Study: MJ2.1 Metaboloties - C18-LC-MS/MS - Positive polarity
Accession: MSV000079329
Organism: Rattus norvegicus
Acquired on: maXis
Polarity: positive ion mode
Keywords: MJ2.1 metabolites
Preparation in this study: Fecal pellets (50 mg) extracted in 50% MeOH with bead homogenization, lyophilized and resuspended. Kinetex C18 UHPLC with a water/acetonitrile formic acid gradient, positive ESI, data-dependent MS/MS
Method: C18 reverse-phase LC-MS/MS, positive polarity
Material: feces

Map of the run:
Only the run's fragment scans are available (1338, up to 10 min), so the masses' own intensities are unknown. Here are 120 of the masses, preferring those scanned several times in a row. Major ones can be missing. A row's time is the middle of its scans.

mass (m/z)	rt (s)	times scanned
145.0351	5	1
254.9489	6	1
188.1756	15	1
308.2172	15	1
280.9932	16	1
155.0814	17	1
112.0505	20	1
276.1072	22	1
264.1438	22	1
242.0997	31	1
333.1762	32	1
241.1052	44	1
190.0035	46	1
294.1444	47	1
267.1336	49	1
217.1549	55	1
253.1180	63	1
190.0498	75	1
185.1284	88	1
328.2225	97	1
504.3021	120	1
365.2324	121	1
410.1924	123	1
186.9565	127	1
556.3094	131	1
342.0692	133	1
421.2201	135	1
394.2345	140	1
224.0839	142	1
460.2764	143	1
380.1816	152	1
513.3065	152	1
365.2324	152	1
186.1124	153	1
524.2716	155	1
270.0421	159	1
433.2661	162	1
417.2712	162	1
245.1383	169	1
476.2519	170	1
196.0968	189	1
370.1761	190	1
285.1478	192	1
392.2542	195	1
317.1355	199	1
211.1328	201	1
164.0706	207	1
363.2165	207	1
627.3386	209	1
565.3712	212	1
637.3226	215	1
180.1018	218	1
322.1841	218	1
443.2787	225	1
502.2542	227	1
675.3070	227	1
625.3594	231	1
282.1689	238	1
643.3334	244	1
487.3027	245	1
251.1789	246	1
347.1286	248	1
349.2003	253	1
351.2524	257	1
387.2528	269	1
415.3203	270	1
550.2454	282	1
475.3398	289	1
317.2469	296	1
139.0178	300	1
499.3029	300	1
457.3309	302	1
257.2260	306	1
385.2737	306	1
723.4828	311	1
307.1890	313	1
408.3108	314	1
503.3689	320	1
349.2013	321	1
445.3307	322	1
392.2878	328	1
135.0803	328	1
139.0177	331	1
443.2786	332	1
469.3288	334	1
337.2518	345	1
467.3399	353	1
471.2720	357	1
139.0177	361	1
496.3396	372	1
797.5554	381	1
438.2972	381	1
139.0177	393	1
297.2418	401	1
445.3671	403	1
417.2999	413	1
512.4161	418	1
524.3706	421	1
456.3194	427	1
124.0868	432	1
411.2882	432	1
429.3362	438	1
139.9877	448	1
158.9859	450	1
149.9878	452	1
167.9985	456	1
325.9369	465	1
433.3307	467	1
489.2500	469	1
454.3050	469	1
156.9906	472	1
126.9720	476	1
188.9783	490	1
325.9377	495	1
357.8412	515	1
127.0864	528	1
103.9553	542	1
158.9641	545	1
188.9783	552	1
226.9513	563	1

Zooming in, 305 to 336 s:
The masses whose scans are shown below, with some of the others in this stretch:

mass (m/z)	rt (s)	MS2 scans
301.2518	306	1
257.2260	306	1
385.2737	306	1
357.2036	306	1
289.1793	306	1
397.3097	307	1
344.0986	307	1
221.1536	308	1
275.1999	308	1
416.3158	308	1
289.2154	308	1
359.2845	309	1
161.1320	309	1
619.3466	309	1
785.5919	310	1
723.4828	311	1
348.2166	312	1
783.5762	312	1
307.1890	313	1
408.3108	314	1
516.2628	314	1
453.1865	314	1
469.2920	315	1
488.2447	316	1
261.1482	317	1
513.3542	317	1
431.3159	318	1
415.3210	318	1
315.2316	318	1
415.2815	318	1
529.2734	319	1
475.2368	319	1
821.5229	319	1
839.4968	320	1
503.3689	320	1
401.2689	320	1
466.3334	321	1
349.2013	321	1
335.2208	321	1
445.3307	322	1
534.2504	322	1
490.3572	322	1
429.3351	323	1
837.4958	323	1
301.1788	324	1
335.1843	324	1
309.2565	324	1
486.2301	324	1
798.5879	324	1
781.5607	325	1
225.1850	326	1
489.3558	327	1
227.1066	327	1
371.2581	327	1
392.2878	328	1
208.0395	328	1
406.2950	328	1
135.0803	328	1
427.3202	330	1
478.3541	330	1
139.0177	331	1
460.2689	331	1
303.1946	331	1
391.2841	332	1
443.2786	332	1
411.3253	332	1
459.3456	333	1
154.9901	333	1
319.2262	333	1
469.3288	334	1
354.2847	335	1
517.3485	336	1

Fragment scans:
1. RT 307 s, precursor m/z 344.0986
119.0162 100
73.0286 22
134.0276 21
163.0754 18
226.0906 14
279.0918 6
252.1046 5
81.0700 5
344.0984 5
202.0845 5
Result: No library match. Formula candidates: C15H22NO4S2+ 0.56. The first would be C15H21NO4S2 as [M+H]+. If C15H22NO4S2+: peaks explained: 252.1046 C13H18NO2S+, 226.0906 C11H16NO2S+, 163.0754 C10H11O2+, 134.0276 C4H8NO2S+, 119.0162 C4H7O2S+, 81.0700 C6H9+, 73.0286 C3H5O2+.

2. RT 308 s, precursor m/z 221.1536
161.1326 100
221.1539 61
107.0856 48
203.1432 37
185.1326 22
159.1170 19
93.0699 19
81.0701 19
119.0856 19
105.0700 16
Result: Composition C14H21O2+; not identified further.
Fragment ions: 221.1539 C14H21O2+ (precursor); 203.1432 C14H19O+; 185.1326 C14H17+; 161.1326 C12H17+; 159.1170 C12H15+; 119.0856 C9H11+; 107.0856 C8H11+; 105.0700 C8H9+; 93.0699 C7H9+; 81.0701 C6H9+

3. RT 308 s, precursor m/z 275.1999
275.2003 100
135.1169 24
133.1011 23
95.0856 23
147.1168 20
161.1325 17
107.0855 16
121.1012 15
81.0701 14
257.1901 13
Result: Composition C18H27O2+; not identified further.
Fragment ions: 275.2003 C18H27O2+ (precursor); 257.1901 C18H25O+; 161.1325 C12H17+; 147.1168 C11H15+; 135.1169 C10H15+; 133.1011 C10H13+; 121.1012 C9H13+; 107.0855 C8H11+; 95.0856 C7H11+; 81.0701 C6H9+

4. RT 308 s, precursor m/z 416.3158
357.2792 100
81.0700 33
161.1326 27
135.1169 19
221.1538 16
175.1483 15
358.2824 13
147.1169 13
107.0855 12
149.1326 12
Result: Composition C26H42NO3+; not identified further. Likely class: Steroids and steroid derivatives.
Fragment ions: 357.2792 C24H37O2+; 221.1538 C14H21O2+; 175.1483 C13H19+; 161.1326 C12H17+; 149.1326 C11H17+; 147.1169 C11H15+; 135.1169 C10H15+; 107.0855 C8H11+; 81.0700 C6H9+

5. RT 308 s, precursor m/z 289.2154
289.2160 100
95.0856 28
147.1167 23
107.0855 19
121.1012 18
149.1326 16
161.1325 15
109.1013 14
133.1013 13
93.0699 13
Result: Composition C19H29O2+; not identified further.
Fragment ions: 289.2160 C19H29O2+ (precursor); 161.1325 C12H17+; 149.1326 C11H17+; 147.1167 C11H15+; 133.1013 C10H13+; 121.1012 C9H13+; 109.1013 C8H13+; 107.0855 C8H11+; 95.0856 C7H11+; 93.0699 C7H9+

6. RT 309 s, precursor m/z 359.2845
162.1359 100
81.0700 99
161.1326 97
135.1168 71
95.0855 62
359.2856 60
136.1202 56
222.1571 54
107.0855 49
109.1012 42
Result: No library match. Formula: undetermined. By mass alone: 135.1168 C10H15+, 109.1012 C8H13+, 107.0855 C8H11+, 95.0855 C7H11+, 81.0700 C6H9+.

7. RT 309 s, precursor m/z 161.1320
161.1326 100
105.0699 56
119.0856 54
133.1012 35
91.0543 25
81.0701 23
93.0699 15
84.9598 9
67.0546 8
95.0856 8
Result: Composition C12H17+; not identified further.
Fragment ions: 161.1326 C12H17+ (precursor); 133.1012 C10H13+; 119.0856 C9H11+; 105.0699 C8H9+; 95.0856 C7H11+; 93.0699 C7H9+; 91.0543 C7H7+; 81.0701 C6H9+; 67.0546 C5H7+

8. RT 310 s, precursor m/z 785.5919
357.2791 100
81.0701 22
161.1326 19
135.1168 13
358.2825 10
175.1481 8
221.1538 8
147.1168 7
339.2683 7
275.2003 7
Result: Composition C48H81O8+; not identified further. Likely class: Steroids and steroid derivatives.
Fragment ions: 357.2791 C24H37O2+; 339.2683 C24H35O+; 275.2003 C18H27O2+; 221.1538 C14H21O2+; 175.1481 C13H19+; 161.1326 C12H17+; 147.1168 C11H15+; 135.1168 C10H15+; 81.0701 C6H9+

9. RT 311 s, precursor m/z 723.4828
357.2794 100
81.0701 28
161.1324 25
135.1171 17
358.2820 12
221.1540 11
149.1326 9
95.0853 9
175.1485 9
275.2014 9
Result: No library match. Formula candidates: C44H67O8+ 0.62. The first would be C44H66O8 as [M+H]+. If C44H67O8+: peaks explained: 357.2794 C24H37O2+, 275.2014 C18H27O2+, 221.1540 C14H21O2+, 175.1485 C13H19+, 161.1324 C12H17+, 149.1326 C11H17+, 135.1171 C10H15+, 95.0853 C7H11+, 81.0701 C6H9+.

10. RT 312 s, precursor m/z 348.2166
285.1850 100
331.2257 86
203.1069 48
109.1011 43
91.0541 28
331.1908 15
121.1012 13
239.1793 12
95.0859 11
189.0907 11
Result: Ion C20H30NO4+, likely [M+NH4]+ of C20H26O4; structure open. Likely class: Prenol lipids.
Fragment ions: 331.1908 C20H27O4+; 285.1850 C19H25O2+; 239.1793 C18H23+; 203.1069 C13H15O2+; 189.0907 C12H13O2+; 121.1012 C9H13+; 109.1011 C8H13+; 95.0859 C7H11+; 91.0541 C7H7+
Ranked candidates for C20H26O4 [M+NH4]+: CC(C(=O)O)c1ccc2c(c1)CCC1C(C)(C(=O)O)CCCC21C, p=33%; 15-Hydroxy-7-oxodehydroabietic acid, CC(C)(O)c1ccc2c(c1)C(=O)CC1C(C)(C(=O)O)CCCC21C, p=4%; none of these, p=63%

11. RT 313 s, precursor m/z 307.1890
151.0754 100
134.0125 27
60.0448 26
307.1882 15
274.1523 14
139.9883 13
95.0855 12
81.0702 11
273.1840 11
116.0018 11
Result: Best ion formula, uncertain: C18H27O4+.
Fragment ions: 307.1882 C18H27O4+ (precursor); 151.0754 C9H11O2+; 95.0855 C7H11+; 81.0702 C6H9+
Ranked candidates for C18H26O4 [M+H]+: 5'-Carboxy-gamma-chromanol, Cc1c(O)cc2c(c1C)OC(C)(CCCC(C)C(=O)O)CC2, p=15%; none of these, p=85%

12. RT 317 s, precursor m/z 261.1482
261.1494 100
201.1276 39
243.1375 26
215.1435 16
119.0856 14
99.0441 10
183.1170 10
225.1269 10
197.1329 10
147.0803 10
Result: Composition C16H21O3+; not identified further.
Fragment ions: 261.1494 C16H21O3+ (precursor); 243.1375 C16H19O2+; 225.1269 C16H17O+; 215.1435 C15H19O+; 201.1276 C14H17O+; 197.1329 C15H17+; 183.1170 C14H15+; 147.0803 C10H11O+; 119.0856 C9H11+; 99.0441 C5H7O2+

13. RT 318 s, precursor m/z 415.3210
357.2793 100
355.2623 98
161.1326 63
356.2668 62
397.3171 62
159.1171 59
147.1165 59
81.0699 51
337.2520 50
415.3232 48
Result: Composition C27H43O3+; not identified further. Likely class: Steroids and steroid derivatives.
Fragment ions: 415.3232 C27H43O3+ (precursor); 357.2793 C24H37O2+; 355.2623 C24H35O2+; 337.2520 C24H33O+; 161.1326 C12H17+; 159.1171 C12H15+; 147.1165 C11H15+; 81.0699 C6H9+

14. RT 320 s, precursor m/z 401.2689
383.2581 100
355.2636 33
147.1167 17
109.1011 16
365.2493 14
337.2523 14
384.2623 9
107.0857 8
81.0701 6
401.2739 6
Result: Composition C25H37O4+; not identified further.
Fragment ions: 383.2581 C25H35O3+; 365.2493 C25H33O2+; 355.2636 C24H35O2+; 337.2523 C24H33O+; 147.1167 C11H15+; 109.1011 C8H13+; 107.0857 C8H11+; 81.0701 C6H9+

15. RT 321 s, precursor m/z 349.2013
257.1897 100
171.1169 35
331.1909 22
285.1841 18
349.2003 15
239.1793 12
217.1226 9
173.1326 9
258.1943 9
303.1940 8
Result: Ion C20H29O5+, likely [M+H]+ of C20H28O5; structure open.
Fragment ions: 349.2003 C20H29O5+ (precursor); 331.1909 C20H27O4+; 303.1940 C19H27O3+; 285.1841 C19H25O2+; 257.1897 C18H25O+; 239.1793 C18H23+; 217.1226 C14H17O2+; 173.1326 C13H17+; 171.1169 C13H15+
Ranked candidates for C20H28O5 [M+H]+: Gibberellin A14, C=C1CC23CC1CCC2C1(C)CCC(O)C(C)(C(=O)O)C1C3C(=O)O, p=31%; none of these, p=69%

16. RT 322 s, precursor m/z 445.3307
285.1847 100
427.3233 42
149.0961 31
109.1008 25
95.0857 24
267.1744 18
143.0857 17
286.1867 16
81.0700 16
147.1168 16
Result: Composition C28H45O4+; not identified further.
Fragment ions: 285.1847 C19H25O2+; 149.0961 C10H13O+; 147.1168 C11H15+; 143.0857 C11H11+; 109.1008 C8H13+; 95.0857 C7H11+; 81.0700 C6H9+

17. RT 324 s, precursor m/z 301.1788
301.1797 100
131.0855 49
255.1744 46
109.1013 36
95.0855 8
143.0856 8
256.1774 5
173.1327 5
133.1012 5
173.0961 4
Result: Composition C19H25O3+; not identified further. Likely class: Prenol lipids.
Fragment ions: 301.1797 C19H25O3+ (precursor); 255.1744 C18H23O+; 173.1327 C13H17+; 173.0961 C12H13O+; 143.0856 C11H11+; 133.1012 C10H13+; 131.0855 C10H11+; 109.1013 C8H13+; 95.0855 C7H11+

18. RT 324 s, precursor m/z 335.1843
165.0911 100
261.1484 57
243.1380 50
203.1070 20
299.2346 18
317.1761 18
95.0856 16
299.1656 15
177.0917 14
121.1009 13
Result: Composition C19H27O5+; not identified further. Likely class: Benzopyrans.
Fragment ions: 317.1761 C19H25O4+; 299.1656 C19H23O3+; 261.1484 C16H21O3+; 243.1380 C16H19O2+; 203.1070 C13H15O2+; 177.0917 C11H13O2+; 165.0911 C10H13O2+; 121.1009 C9H13+; 95.0856 C7H11+

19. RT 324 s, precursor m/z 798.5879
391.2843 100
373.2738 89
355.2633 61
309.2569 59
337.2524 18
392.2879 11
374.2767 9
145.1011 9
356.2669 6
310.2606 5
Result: Tentatively 12-Ketolithocholic acid, CC(CCC(=O)O)C1CCC2C3CCC4CC(O)CCC4(C)C3CC(=O)C12C (C24H38O4, [2M+NH4]+). Likely class: Steroids and steroid derivatives. This ion alone may not settle the call.
Fragment ions: 391.2843 C24H39O4+; 373.2738 C24H37O3+; 355.2633 C24H35O2+; 337.2524 C24H33O+; 309.2569 C23H33+; 145.1011 C11H13+

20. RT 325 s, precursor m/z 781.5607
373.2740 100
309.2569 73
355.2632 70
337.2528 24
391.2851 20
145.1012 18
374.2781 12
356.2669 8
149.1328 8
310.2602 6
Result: Comes out with scan 19, and together they fit one molecule, C24H38O4, as [2M+NH4]+ there and [2M+H]+ here. So this ion is probably C48H77O8+.
Fragment ions: 391.2851 C24H39O4+; 373.2740 C24H37O3+; 355.2632 C24H35O2+; 337.2528 C24H33O+; 309.2569 C23H33+; 149.1328 C11H17+; 145.1012 C11H13+

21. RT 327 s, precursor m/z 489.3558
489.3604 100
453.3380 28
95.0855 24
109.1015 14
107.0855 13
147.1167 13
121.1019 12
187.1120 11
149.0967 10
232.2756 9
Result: Composition C30H49O5+; not identified further.
Fragment ions: 489.3604 C30H49O5+ (precursor); 453.3380 C30H45O3+; 187.1120 C13H15O+; 149.0967 C10H13O+; 147.1167 C11H15+; 121.1019 C9H13+; 109.1015 C8H13+; 107.0855 C8H11+; 95.0855 C7H11+

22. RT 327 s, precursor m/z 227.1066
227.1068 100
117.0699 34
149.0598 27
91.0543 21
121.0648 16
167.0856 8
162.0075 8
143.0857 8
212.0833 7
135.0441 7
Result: Composition C15H15O2+; not identified further.
Fragment ions: 227.1068 C15H15O2+ (precursor); 212.0833 C14H12O2+•; 167.0856 C13H11+; 149.0598 C9H9O2+; 143.0857 C11H11+; 135.0441 C8H7O2+; 121.0648 C8H9O+; 117.0699 C9H9+; 91.0543 C7H7+

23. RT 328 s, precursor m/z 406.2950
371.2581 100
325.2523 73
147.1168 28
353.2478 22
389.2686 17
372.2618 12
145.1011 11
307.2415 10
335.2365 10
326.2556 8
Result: Composition C24H40NO4+; not identified further. Likely class: Steroids and steroid derivatives.
Fragment ions: 389.2686 C24H37O4+; 371.2581 C24H35O3+; 353.2478 C24H33O2+; 335.2365 C24H31O+; 325.2523 C23H33O+; 307.2415 C23H31+; 147.1168 C11H15+; 145.1011 C11H13+

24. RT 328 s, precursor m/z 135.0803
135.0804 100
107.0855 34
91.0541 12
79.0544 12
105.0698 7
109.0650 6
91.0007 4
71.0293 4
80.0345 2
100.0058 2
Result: Ion C9H11O+, likely [M+H]+ of C9H10O; structure open. Likely class: Benzene and substituted derivatives.
Fragment ions: 135.0804 C9H11O+ (precursor); 109.0650 C7H9O+; 107.0855 C8H11+; 105.0698 C8H9+; 91.0541 C7H7+; 79.0544 C6H7+
Ranked candidates for C9H10O [M+H]+: 3,4-Dimethylbenzaldehyde, Cc1ccc(C=O)cc1C, p=15%; 2,4-Dimethylbenzaldehyde, Cc1ccc(C=O)c(C)c1, p=7%; 3,5-Dimethylbenzaldehyde, Cc1cc(C)cc(C=O)c1, p=4%; none of these, p=74%

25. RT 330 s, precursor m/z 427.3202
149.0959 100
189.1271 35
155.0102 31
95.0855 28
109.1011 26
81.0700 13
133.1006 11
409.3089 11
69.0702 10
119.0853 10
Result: Composition C28H43O3+; not identified further.
Fragment ions: 409.3089 C28H41O2+; 189.1271 C13H17O+; 149.0959 C10H13O+; 133.1006 C10H13+; 119.0853 C9H11+; 109.1011 C8H13+; 95.0855 C7H11+; 81.0700 C6H9+; 69.0702 C5H9+

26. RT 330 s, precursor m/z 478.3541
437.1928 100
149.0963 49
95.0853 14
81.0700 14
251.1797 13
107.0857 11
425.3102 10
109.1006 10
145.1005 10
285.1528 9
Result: Best ion formula, uncertain: C28H48NO5+. This scan alone may not settle the call.

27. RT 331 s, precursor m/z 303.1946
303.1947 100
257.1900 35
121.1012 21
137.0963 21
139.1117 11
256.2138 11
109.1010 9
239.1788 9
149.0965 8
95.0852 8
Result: Composition C19H27O3+; not identified further. Likely class: Prenol lipids.
Fragment ions: 303.1947 C19H27O3+ (precursor); 257.1900 C18H25O+; 239.1788 C18H23+; 149.0965 C10H13O+; 139.1117 C9H15O+; 137.0963 C9H13O+; 121.1012 C9H13+; 109.1010 C8H13+; 95.0852 C7H11+

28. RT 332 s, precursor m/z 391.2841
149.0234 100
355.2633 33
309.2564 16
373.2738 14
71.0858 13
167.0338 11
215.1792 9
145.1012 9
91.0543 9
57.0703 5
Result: Likely 12-Ketolithocholic acid, CC(CCC(=O)O)C1CCC2C3CCC4CC(O)CCC4(C)C3CC(=O)C12C or a close isomer (C24H38O4, [M+H]+). Likely class: Steroids and steroid derivatives.
Fragment ions: 373.2738 C24H37O3+; 355.2633 C24H35O2+; 309.2564 C23H33+; 215.1792 C16H23+; 167.0338 C8H7O4+; 149.0234 C8H5O3+; 145.1012 C11H13+; 91.0543 C7H7+; 71.0858 C5H11+; 57.0703 C4H9+
Ranked candidates for C24H38O4 [M+H]+: 12-Ketolithocholic acid, CC(CCC(=O)O)C1CCC2C3CCC4CC(O)CCC4(C)C3CC(=O)C12C, p=22%; 3beta-Hydroxy-11-oxo-5beta-cholan-24-oic Acid, CC(CCC(=O)O)C1CCC2C3CCC4CC(O)CCC4(C)C3C(=O)CC12C, p=12%; 3alpha,7beta-Dihydroxy-5beta-chol-22-en-24-oic Acid, CC(C=CC(=O)O)C1CCC2C3C(O)CC4CC(O)CCC4(C)C3CCC12C, p=6%; 7beta-Hydroxy-12-oxo-5beta-cholan-24-oic Acid, CC(CCC(=O)O)C1CCC2C3C(O)CC4CCCCC4(C)C3CC(=O)C12C, p=5%; none of these, p=55%

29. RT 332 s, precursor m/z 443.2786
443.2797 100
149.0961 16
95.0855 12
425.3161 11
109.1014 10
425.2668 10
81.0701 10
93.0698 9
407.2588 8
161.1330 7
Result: Composition C27H39O5+; not identified further.
Fragment ions: 443.2797 C27H39O5+ (precursor); 425.2668 C27H37O4+; 407.2588 C27H35O3+; 161.1330 C12H17+; 149.0961 C10H13O+; 109.1014 C8H13+; 95.0855 C7H11+; 93.0698 C7H9+; 81.0701 C6H9+
Ranked candidates for C27H38O5 [M+H]+: CCC(=O)OC1CCC2(C)C(CCC3C2CCC2(C)C(c4ccc(=O)oc4)CCC32O)C1, p=10%; none of these, p=90%

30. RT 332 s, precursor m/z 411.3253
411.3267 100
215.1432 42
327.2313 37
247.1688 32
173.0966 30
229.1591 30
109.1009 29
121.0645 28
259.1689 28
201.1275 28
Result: Composition C28H43O2+; not identified further.
Fragment ions: 411.3267 C28H43O2+ (precursor); 327.2313 C22H31O2+; 259.1689 C17H23O2+; 247.1688 C16H23O2+; 229.1591 C16H21O+; 215.1432 C15H19O+; 201.1275 C14H17O+; 173.0966 C12H13O+; 121.0645 C8H9O+; 109.1009 C8H13+

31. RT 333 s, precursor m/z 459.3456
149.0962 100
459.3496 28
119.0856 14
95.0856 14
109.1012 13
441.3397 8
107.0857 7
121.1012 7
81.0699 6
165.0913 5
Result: Best ion formula, uncertain: C29H47O4+.
Fragment ions: 459.3496 C29H47O4+ (precursor); 165.0913 C10H13O2+; 149.0962 C10H13O+; 121.1012 C9H13+; 119.0856 C9H11+; 109.1012 C8H13+; 107.0857 C8H11+; 95.0856 C7H11+; 81.0699 C6H9+

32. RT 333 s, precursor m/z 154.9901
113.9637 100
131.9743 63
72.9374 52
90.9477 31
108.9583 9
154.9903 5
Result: Reads as inorganic or metal-containing ion.

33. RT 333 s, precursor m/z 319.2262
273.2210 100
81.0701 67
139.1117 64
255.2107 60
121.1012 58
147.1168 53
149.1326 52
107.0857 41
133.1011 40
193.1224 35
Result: Composition C20H31O3+; not identified further. Likely class: Prenol lipids.
Fragment ions: 273.2210 C19H29O+; 255.2107 C19H27+; 193.1224 C12H17O2+; 149.1326 C11H17+; 147.1168 C11H15+; 139.1117 C9H15O+; 133.1011 C10H13+; 121.1012 C9H13+; 107.0857 C8H11+; 81.0701 C6H9+

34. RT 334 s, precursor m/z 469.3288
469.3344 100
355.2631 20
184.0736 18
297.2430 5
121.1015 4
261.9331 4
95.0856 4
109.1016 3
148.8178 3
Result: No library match. Formula candidates: C30H45O4+ 0.19. By mass alone: 121.1015 C9H13+, 109.1016 C8H13+, 95.0856 C7H11+.

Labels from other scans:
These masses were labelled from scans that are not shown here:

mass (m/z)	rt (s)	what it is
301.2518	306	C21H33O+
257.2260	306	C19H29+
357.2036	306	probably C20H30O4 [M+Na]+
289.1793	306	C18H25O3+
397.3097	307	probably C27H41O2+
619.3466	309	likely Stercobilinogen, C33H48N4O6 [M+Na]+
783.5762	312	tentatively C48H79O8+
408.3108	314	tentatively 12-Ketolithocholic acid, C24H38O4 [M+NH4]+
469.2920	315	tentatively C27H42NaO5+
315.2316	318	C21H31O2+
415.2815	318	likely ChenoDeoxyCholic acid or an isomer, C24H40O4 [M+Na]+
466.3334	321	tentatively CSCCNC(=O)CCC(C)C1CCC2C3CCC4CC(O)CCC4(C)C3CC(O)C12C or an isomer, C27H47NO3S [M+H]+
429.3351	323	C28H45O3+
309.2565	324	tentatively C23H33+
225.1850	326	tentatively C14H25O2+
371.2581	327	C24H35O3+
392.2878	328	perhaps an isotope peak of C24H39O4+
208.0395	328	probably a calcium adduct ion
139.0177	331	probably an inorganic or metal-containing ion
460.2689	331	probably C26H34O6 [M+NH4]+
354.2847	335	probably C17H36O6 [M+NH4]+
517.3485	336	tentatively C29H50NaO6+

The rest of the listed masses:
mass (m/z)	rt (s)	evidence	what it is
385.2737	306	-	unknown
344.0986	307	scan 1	unknown
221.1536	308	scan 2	C14H21O2+
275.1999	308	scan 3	C18H27O2+
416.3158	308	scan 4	C26H42NO3+
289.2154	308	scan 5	C19H29O2+
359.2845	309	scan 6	unknown
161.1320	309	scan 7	C12H17+
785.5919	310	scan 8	C48H81O8+
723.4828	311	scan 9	unknown
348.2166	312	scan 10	probably C20H26O4 [M+NH4]+
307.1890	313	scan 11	tentatively C18H27O4+
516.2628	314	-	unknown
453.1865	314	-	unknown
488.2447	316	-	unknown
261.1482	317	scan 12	C16H21O3+
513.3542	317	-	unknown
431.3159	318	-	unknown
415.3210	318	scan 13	C27H43O3+
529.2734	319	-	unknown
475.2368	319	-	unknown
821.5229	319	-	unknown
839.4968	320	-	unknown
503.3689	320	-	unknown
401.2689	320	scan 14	C25H37O4+
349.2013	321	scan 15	probably C20H28O5 [M+H]+
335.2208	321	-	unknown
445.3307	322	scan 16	C28H45O4+
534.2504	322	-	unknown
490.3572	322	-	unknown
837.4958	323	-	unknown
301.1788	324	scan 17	C19H25O3+
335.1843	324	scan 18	C19H27O5+
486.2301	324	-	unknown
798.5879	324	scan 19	tentatively 12-Ketolithocholic acid, C24H38O4 [2M+NH4]+
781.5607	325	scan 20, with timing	probably [2M+H]+ of the molecule that gives 798.5879 (tentatively 12-Ketolithocholic acid)
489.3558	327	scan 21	C30H49O5+
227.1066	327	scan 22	C15H15O2+
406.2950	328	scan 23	C24H40NO4+
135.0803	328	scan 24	probably C9H10O [M+H]+
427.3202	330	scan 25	C28H43O3+
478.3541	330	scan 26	tentatively C28H48NO5+
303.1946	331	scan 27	C19H27O3+
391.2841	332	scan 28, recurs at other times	likely 12-Ketolithocholic acid or an isomer, C24H38O4 [M+H]+ (perhaps background, or a peak's tail)
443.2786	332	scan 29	C27H39O5+
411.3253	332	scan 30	C28H43O2+
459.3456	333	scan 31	tentatively C29H47O4+
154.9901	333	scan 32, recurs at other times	probably an inorganic or metal-containing ion (perhaps background, or a peak's tail)
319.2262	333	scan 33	C20H31O3+
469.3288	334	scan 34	unknown

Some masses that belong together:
- At 324 s, 2 masses probably come from one molecule, tentatively 12-Ketolithocholic acid (C24H38O4): 798.5879 [2M+NH4]+ and 781.5607 [2M+H]+.